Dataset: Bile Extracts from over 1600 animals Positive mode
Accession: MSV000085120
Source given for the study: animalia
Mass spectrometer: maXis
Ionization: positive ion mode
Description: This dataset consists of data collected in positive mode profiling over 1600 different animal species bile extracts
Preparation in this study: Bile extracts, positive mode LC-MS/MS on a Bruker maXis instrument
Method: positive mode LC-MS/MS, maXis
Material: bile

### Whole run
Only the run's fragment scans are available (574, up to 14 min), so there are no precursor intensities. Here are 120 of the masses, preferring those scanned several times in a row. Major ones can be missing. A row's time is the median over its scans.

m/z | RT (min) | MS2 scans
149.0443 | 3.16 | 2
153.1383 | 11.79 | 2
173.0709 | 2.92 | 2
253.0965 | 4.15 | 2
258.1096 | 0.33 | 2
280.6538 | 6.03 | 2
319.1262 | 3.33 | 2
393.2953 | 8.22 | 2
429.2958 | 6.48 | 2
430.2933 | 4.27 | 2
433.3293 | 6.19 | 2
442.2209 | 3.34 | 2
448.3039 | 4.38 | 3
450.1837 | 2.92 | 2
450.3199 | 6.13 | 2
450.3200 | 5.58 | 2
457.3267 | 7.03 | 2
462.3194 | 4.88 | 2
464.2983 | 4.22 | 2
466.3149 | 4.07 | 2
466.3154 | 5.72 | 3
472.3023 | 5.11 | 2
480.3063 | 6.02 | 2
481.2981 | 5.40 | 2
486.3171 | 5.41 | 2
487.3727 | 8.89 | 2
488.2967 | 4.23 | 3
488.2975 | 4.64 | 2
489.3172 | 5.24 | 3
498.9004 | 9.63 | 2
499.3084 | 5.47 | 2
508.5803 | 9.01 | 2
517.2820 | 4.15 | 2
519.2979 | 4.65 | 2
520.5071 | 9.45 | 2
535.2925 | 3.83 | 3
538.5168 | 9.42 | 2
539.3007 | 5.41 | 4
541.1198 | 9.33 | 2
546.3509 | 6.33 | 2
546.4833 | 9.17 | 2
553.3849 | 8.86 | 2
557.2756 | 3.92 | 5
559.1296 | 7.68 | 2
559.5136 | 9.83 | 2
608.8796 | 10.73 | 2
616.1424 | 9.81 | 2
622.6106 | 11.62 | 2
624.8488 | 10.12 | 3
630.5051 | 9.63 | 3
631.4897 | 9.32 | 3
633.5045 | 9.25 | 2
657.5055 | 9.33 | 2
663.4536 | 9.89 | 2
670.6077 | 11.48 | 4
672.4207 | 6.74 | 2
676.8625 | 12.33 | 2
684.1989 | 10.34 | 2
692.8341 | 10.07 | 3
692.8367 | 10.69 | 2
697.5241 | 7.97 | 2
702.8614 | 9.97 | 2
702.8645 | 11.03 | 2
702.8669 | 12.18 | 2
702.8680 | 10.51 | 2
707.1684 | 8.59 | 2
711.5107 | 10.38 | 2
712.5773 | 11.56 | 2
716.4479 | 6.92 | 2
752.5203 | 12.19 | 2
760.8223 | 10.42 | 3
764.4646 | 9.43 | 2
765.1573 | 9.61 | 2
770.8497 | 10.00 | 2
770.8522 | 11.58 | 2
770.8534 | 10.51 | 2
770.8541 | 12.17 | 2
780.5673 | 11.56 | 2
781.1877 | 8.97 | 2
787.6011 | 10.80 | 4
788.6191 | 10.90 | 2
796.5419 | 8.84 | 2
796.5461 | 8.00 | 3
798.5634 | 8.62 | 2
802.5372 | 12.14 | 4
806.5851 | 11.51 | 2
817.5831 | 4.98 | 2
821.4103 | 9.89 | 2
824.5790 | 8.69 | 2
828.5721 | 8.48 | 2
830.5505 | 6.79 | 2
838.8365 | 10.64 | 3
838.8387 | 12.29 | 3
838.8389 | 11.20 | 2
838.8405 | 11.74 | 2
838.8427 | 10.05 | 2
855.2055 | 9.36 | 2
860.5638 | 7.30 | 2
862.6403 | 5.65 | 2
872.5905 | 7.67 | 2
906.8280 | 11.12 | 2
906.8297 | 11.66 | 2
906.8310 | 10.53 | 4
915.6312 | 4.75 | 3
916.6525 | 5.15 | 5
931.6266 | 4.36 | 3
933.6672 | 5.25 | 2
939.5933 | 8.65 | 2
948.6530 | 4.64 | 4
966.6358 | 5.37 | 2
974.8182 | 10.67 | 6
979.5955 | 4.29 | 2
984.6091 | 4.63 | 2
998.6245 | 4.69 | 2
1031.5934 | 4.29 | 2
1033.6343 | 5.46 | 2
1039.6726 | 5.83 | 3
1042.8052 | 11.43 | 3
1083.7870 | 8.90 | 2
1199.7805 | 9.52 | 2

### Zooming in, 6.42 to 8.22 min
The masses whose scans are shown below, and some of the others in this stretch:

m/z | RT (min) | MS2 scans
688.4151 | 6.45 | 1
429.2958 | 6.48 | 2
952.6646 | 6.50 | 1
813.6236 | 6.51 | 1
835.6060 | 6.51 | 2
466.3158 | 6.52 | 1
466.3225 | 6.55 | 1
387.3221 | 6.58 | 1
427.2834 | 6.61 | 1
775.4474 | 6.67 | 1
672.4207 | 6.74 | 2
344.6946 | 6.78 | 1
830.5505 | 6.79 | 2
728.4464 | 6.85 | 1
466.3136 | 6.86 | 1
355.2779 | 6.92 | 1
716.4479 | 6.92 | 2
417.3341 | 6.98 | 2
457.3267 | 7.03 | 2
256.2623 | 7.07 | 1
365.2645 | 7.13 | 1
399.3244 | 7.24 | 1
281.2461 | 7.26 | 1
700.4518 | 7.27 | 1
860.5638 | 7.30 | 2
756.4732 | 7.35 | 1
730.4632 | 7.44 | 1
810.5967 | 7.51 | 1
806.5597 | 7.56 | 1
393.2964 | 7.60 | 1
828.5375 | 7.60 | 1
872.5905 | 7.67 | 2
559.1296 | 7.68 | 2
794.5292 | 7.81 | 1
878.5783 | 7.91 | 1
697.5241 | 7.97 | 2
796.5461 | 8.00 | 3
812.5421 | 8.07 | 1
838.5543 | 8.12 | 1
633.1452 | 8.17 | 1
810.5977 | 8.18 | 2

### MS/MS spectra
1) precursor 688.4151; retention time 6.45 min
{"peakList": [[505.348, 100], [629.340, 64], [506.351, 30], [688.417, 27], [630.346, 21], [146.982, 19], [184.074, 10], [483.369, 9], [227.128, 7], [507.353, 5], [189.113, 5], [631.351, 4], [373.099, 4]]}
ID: Tentatively the lipid PC 25:1;O2 (C33H64NO10P, [M+Na]+).
Assigned peaks:
  146.982 C2H5NaO4P+
  189.113 C9H17O4+
  227.128 C12H19O4+
  629.340 C30H55NaO10P+ loss of C3H9N
  688.417 precursor

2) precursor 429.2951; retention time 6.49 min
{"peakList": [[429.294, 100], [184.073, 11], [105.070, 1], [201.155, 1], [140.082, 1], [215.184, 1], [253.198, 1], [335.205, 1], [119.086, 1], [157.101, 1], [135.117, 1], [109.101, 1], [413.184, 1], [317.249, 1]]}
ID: Low-mass fragments fit 157.101 C12H13+, 135.117 C10H15+, 119.086 C9H11+, 109.101 C8H13+, 105.070 C8H9+. No formula scored well. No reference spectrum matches.

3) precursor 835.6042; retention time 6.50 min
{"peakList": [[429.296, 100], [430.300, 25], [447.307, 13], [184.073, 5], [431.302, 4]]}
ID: Ion formula probably C50H84NaO8+. Likely class: Steroids and steroid derivatives.

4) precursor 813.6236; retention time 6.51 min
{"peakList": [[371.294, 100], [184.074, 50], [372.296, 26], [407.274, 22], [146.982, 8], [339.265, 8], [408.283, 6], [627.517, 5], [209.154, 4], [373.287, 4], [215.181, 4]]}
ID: No formula scored well. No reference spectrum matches.

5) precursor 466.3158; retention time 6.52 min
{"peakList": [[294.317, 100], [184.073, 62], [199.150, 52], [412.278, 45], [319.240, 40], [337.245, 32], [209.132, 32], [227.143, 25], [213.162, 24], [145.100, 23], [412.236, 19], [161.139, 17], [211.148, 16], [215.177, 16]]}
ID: Low-mass fragments fit 161.139 C6H17N4O+. No formula scored well. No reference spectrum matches.

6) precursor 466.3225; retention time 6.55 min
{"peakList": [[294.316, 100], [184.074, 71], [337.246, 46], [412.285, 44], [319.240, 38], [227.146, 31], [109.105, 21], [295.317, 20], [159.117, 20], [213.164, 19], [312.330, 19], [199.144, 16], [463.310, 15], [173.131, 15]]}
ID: Low-mass fragments fit 159.117 C12H15+. No formula scored well. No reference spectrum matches.

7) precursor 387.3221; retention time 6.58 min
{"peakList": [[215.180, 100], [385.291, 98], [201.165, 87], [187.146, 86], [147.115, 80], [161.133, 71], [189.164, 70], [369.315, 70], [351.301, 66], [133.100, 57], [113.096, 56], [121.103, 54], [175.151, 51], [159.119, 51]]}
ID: Ion formula probably C26H43O2+.
Ranked candidates:
  CCC(=O)CCC(C)C1CCC2C3CC=C4CC(O)CCC4(C)C3CCC12C as [M+H]+, p=8%
  CC(=O)C(C)CC(C)C1CCC2C3C(O)CC4CC(O)CCC4(C)C3CCC12C as [M+H-H2O]+, p=4%
  CC(=O)CCCC(C)C1CCC2C3CC=C4CC(O)CCC4(C)C3CCC12C as [M+H]+, p=3%
  other, p=85%
Assigned peaks:
  113.096 C7H13O+
  133.100 C10H13+
  161.133 C12H17+
  189.164 C14H21+
  201.165 C15H21+
  215.180 C16H23+
  351.301 C26H39+ loss of 2 H2O
  369.315 C26H41O+ loss of H2O

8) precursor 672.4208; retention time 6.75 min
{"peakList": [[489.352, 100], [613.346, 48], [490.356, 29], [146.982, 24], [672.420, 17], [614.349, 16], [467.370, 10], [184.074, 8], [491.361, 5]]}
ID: [M+Na]+ of PC 25:1;O, C33H64NO9P.
Assigned peaks:
  146.982 C2H5NaO4P+
  613.346 C30H55NaO9P+ loss of C3H9N
  672.420 precursor

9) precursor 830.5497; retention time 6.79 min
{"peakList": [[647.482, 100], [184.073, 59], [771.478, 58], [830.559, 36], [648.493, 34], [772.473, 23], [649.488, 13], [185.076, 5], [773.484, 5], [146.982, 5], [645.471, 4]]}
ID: Likely the lipid PC 34:1;O3 (C42H82NO11P, [M+Na]+).
Assigned peaks:
  146.982 C2H5NaO4P+
  771.478 C39H73NaO11P+ loss of C3H9N
  772.473 C38H72NNaO11P+ loss of C4H10
  830.559 precursor

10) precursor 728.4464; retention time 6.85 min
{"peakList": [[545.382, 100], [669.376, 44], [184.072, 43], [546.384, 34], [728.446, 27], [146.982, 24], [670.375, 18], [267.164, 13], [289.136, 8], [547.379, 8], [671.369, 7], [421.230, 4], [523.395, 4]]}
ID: Neutral losses: C3H9N to 669.376. Tentative formulas, best first: C36H68NNaO10P+ 0.14. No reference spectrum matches.

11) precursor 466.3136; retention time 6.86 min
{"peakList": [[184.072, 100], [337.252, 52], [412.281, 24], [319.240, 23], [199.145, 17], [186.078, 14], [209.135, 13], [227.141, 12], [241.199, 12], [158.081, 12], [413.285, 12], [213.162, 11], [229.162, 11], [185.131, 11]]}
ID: Neutral losses: 3 H2O to 412.281. No formula scored well. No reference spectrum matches. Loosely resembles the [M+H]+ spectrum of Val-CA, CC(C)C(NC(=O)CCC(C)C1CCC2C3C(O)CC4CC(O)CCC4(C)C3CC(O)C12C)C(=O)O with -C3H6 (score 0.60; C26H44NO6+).

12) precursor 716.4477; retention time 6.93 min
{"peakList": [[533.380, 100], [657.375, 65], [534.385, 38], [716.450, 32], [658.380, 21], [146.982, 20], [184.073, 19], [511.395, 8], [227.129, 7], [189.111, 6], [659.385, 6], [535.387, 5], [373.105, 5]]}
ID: Tentatively the lipid PC 27:1;O2 (C35H68NO10P, [M+Na]+).
Assigned peaks:
  146.982 C2H5NaO4P+
  189.111 C9H17O4+
  227.129 C12H19O4+
  657.375 C32H59NaO10P+ loss of C3H9N
  716.450 precursor

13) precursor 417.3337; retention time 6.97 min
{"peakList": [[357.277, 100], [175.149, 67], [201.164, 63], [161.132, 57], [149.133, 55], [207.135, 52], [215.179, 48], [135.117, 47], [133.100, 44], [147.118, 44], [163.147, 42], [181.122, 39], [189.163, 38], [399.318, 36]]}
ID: Composition C27H45O3+; not identified further. This scan alone may not settle the call.
Ranked candidates for C27H46O4 [M+H-H2O]+:
  CC(C)OC1CC2CC(O)CCC2(C)C2CCC3(C)C(C(C)CCC(=O)O)CCC3C12, p=6%
  CC(C)OC(=O)CCC(C)C1CCC2C3C(O)CC4CC(O)CCC4(C)C3CCC12C, p=4%
  CC(C)OC1CCC2(C)C(C1)CC(O)C1C2CCC2(C)C(C(C)CCC(=O)O)CCC12, p=4%
  other, p=86%
Assigned peaks:
  133.100 C10H13+
  135.117 C10H15+
  147.118 C11H15+
  149.133 C11H17+
  161.132 C12H17+
  163.147 C12H19+
  175.149 C13H19+
  181.122 C11H17O2+
  189.163 C14H21+
  201.164 C15H21+
  215.179 C16H23+
  357.277 C24H37O2+ loss of C3H8O

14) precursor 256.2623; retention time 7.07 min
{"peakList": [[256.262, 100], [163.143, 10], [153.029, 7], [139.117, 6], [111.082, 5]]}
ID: Ion formula probably C16H34NO+.

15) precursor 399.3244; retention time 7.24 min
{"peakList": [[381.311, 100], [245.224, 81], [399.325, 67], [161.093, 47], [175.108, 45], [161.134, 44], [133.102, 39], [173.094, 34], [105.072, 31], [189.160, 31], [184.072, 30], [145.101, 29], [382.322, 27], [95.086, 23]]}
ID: Composition C27H43O2+; not identified further. This scan alone may not settle the call.

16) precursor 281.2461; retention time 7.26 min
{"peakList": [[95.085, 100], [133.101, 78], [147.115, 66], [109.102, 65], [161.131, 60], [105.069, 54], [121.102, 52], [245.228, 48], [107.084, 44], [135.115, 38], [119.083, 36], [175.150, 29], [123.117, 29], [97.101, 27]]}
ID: Composition C18H33O2+; not identified further. This scan alone may not settle the call.
Assigned peaks:
  95.085 C7H11+
  97.101 C7H13+
  105.069 C8H9+
  109.102 C8H13+
  121.102 C9H13+
  123.117 C9H15+
  133.101 C10H13+
  147.115 C11H15+
  245.228 C18H29+ loss of 2 H2O

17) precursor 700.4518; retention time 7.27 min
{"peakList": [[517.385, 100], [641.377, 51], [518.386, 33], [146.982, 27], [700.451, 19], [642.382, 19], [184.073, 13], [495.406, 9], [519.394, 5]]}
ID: Ion C35H68NNaO9P+, likely [M+Na]+ of C35H68NO9P; structure open.
Assigned peaks:
  146.982 C2H5NaO4P+
  641.377 C32H59NaO9P+ loss of C3H9N
  700.451 precursor

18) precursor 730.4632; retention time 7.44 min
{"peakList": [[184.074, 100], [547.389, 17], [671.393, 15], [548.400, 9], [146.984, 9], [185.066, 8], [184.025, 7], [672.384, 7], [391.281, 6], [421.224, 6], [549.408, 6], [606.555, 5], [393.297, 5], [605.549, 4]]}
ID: Likely the lipid PC 30:4;O2 (C38H68NO10P, [M+H]+).
Assigned peaks:
  146.984 C4H4O4P+
  184.025 C7H6NO5+
  185.066 C5H13O7+
  391.281 C24H39O4+
  393.297 C24H41O4+
  421.224 C23H33O7+
  547.389 C33H56O4P+
  549.408 C33H58O4P+
  671.393 C35H60O10P+ loss of C3H9N
  672.384 C34H59NO10P+ loss of C4H10

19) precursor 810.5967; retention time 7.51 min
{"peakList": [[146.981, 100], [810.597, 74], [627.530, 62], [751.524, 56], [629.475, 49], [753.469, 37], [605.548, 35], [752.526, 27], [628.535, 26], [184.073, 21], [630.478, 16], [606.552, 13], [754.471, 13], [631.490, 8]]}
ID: Composition C44H86NNaO8P+; not identified further. Likely class: Glycerophospholipids.
Assigned peaks:
  146.981 C2H5NaO4P+
  751.524 C41H77NaO8P+ loss of C3H9N
  810.597 precursor

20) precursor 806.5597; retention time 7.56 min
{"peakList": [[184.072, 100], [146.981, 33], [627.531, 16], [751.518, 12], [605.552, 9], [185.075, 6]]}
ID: Ion C46H81NO8P+, likely [M+H]+ of C46H80NO8P; structure open. This scan alone may not settle the call.
Assigned peaks:
  605.552 C39H73O4+
  627.531 C41H71O4+

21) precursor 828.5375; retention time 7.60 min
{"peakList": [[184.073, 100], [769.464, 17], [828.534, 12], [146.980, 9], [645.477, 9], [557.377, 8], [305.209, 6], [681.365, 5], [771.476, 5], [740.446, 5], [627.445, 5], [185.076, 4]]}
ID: Comes out with scan 20, and together they fit one molecule, C46H80NO8P, as [M+H]+ there and [M+Na]+ here. Without that clue: Ion formula probably C44H79NO11P+.
Ranked candidates for C44H78NO11P [M+H]+:
  CCCCCC=CCC1C(=CC2OC2CCCC(=O)OC(COC(=O)CCCCCCCCCCCCCCC)COP(=O)([O-])OCC[N+](C)(C)C)C(=O)CC1O, p=41%
  other, p=59%
Assigned peaks:
  305.209 C19H29O3+
  557.377 C27H58O9P+
  740.446 C39H67NO10P+ loss of C5H12O
  769.464 C41H70O11P+ loss of C3H9N
  771.476 C41H72O11P+ loss of C3H7N
  828.534 precursor

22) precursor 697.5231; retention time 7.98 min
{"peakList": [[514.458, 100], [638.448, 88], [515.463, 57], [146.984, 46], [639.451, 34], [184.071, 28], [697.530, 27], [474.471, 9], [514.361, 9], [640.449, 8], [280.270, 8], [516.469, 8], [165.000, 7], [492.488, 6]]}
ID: [M+Na]+ of SM 32:1;O2, C37H75N2O6P.
Assigned peaks:
  146.984 C4H4O4P+
  638.448 C34H66NNaO6P+ loss of C3H9N
  697.530 precursor

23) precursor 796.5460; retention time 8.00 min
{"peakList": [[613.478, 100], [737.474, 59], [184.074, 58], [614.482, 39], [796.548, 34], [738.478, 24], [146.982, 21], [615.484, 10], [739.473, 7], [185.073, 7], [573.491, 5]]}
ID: Tentatively the lipid PC 34:2;O (C42H80NO9P, [M+Na]+).
Assigned peaks:
  146.982 C2H5NaO4P+
  737.474 C39H71NaO9P+ loss of C3H9N
  796.548 precursor

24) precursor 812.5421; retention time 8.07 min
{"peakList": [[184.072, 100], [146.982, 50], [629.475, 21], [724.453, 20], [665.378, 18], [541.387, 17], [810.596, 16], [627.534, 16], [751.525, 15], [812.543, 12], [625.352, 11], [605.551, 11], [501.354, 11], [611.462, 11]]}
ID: Ion C44H79NO10P+, likely [M+H]+ of C44H78NO10P; structure open. Likely class: Glycerophospholipids.
Ranked candidates for C44H78NO10P [M+H]+:
  CCCCCC1OC1CC=CCCCCCCCC(=O)OC(COC(=O)CCCCCCCCc1oc(CCC)c(C)c1C)COP(=O)([O-])OCC[N+](C)(C)C, p=6%
  CCCCCC1OC1CC=CCCCCCCCC(=O)OCC(COP(=O)([O-])OCC[N+](C)(C)C)OC(=O)CCCCCCCCc1oc(CCC)c(C)c1C, p=4%
  other, p=90%
Assigned peaks:
  605.551 C39H73O4+
  625.352 C33H54O9P+
  627.534 C41H71O4+
  724.453 C39H67NO9P+ loss of C5H12O
  751.525 C43H76O8P+ loss of CH3NO2
  812.543 precursor

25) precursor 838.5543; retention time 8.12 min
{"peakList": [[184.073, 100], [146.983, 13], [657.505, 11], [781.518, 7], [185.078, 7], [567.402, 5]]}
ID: Ion C46H81NO10P+, likely [M+H]+ of C46H80NO10P; structure open. Likely class: Glycerophospholipids.
Assigned peaks:
  146.983 C4H4O4P+

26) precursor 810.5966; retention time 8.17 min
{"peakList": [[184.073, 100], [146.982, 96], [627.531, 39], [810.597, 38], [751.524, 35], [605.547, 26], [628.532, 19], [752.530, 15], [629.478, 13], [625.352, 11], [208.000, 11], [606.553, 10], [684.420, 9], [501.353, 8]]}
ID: Composition C44H86NNaO8P+; not identified further.
Assigned peaks:
  146.982 C2H5NaO4P+
  751.524 C41H77NaO8P+ loss of C3H9N
  810.597 precursor

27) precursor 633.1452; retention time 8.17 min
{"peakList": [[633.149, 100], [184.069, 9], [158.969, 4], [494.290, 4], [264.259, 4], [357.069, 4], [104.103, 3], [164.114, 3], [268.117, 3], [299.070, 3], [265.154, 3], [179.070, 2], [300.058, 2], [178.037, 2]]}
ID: Likely siloxane background ion. This scan alone may not settle the call.

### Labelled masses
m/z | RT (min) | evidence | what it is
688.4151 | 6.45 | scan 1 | tentatively PC 25:1;O2, C33H64NO10P [M+Na]+
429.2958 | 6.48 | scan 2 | unknown
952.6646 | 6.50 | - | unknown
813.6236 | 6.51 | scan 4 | unknown
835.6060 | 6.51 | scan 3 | tentatively C50H84NaO8+
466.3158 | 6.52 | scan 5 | unknown
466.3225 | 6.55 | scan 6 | unknown
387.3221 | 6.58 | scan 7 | tentatively C26H43O2+
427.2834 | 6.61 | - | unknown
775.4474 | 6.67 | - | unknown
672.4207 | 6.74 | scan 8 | PC 25:1;O, C33H64NO9P [M+Na]+
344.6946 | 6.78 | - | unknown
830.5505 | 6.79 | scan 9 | likely PC 34:1;O3, C42H82NO11P [M+Na]+
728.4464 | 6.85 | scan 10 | unknown
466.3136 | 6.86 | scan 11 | unknown
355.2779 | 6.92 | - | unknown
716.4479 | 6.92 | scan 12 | tentatively PC 27:1;O2, C35H68NO10P [M+Na]+
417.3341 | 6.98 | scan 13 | probably C27H45O3+
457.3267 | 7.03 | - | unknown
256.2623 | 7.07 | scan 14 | tentatively C16H34NO+
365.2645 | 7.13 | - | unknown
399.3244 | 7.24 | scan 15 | probably C27H43O2+
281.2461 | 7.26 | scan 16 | probably C18H33O2+
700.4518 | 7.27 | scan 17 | probably C35H68NO9P [M+Na]+
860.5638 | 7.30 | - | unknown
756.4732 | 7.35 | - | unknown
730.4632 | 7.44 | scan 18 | likely PC 30:4;O2, C38H68NO10P [M+H]+
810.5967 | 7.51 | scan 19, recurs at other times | C44H86NNaO8P+ (perhaps background, or a peak's tail)
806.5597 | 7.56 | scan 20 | probably C46H80NO8P [M+H]+
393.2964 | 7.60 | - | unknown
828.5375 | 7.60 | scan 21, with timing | tentatively C44H79NO11P+, though it may just be [M+Na]+ of the molecule that gives 806.5597 (C46H80NO8P)
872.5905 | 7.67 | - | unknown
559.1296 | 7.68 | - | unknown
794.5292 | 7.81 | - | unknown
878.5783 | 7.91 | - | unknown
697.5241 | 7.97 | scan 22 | SM 32:1;O2, C37H75N2O6P [M+Na]+
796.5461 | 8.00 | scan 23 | tentatively PC 34:2;O, C42H80NO9P [M+Na]+
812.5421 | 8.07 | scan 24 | probably C44H78NO10P [M+H]+
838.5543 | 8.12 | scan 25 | probably C46H80NO10P [M+H]+
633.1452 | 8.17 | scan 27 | probably a siloxane background ion
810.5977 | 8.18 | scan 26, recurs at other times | C44H86NNaO8P+ (perhaps background, or a peak's tail)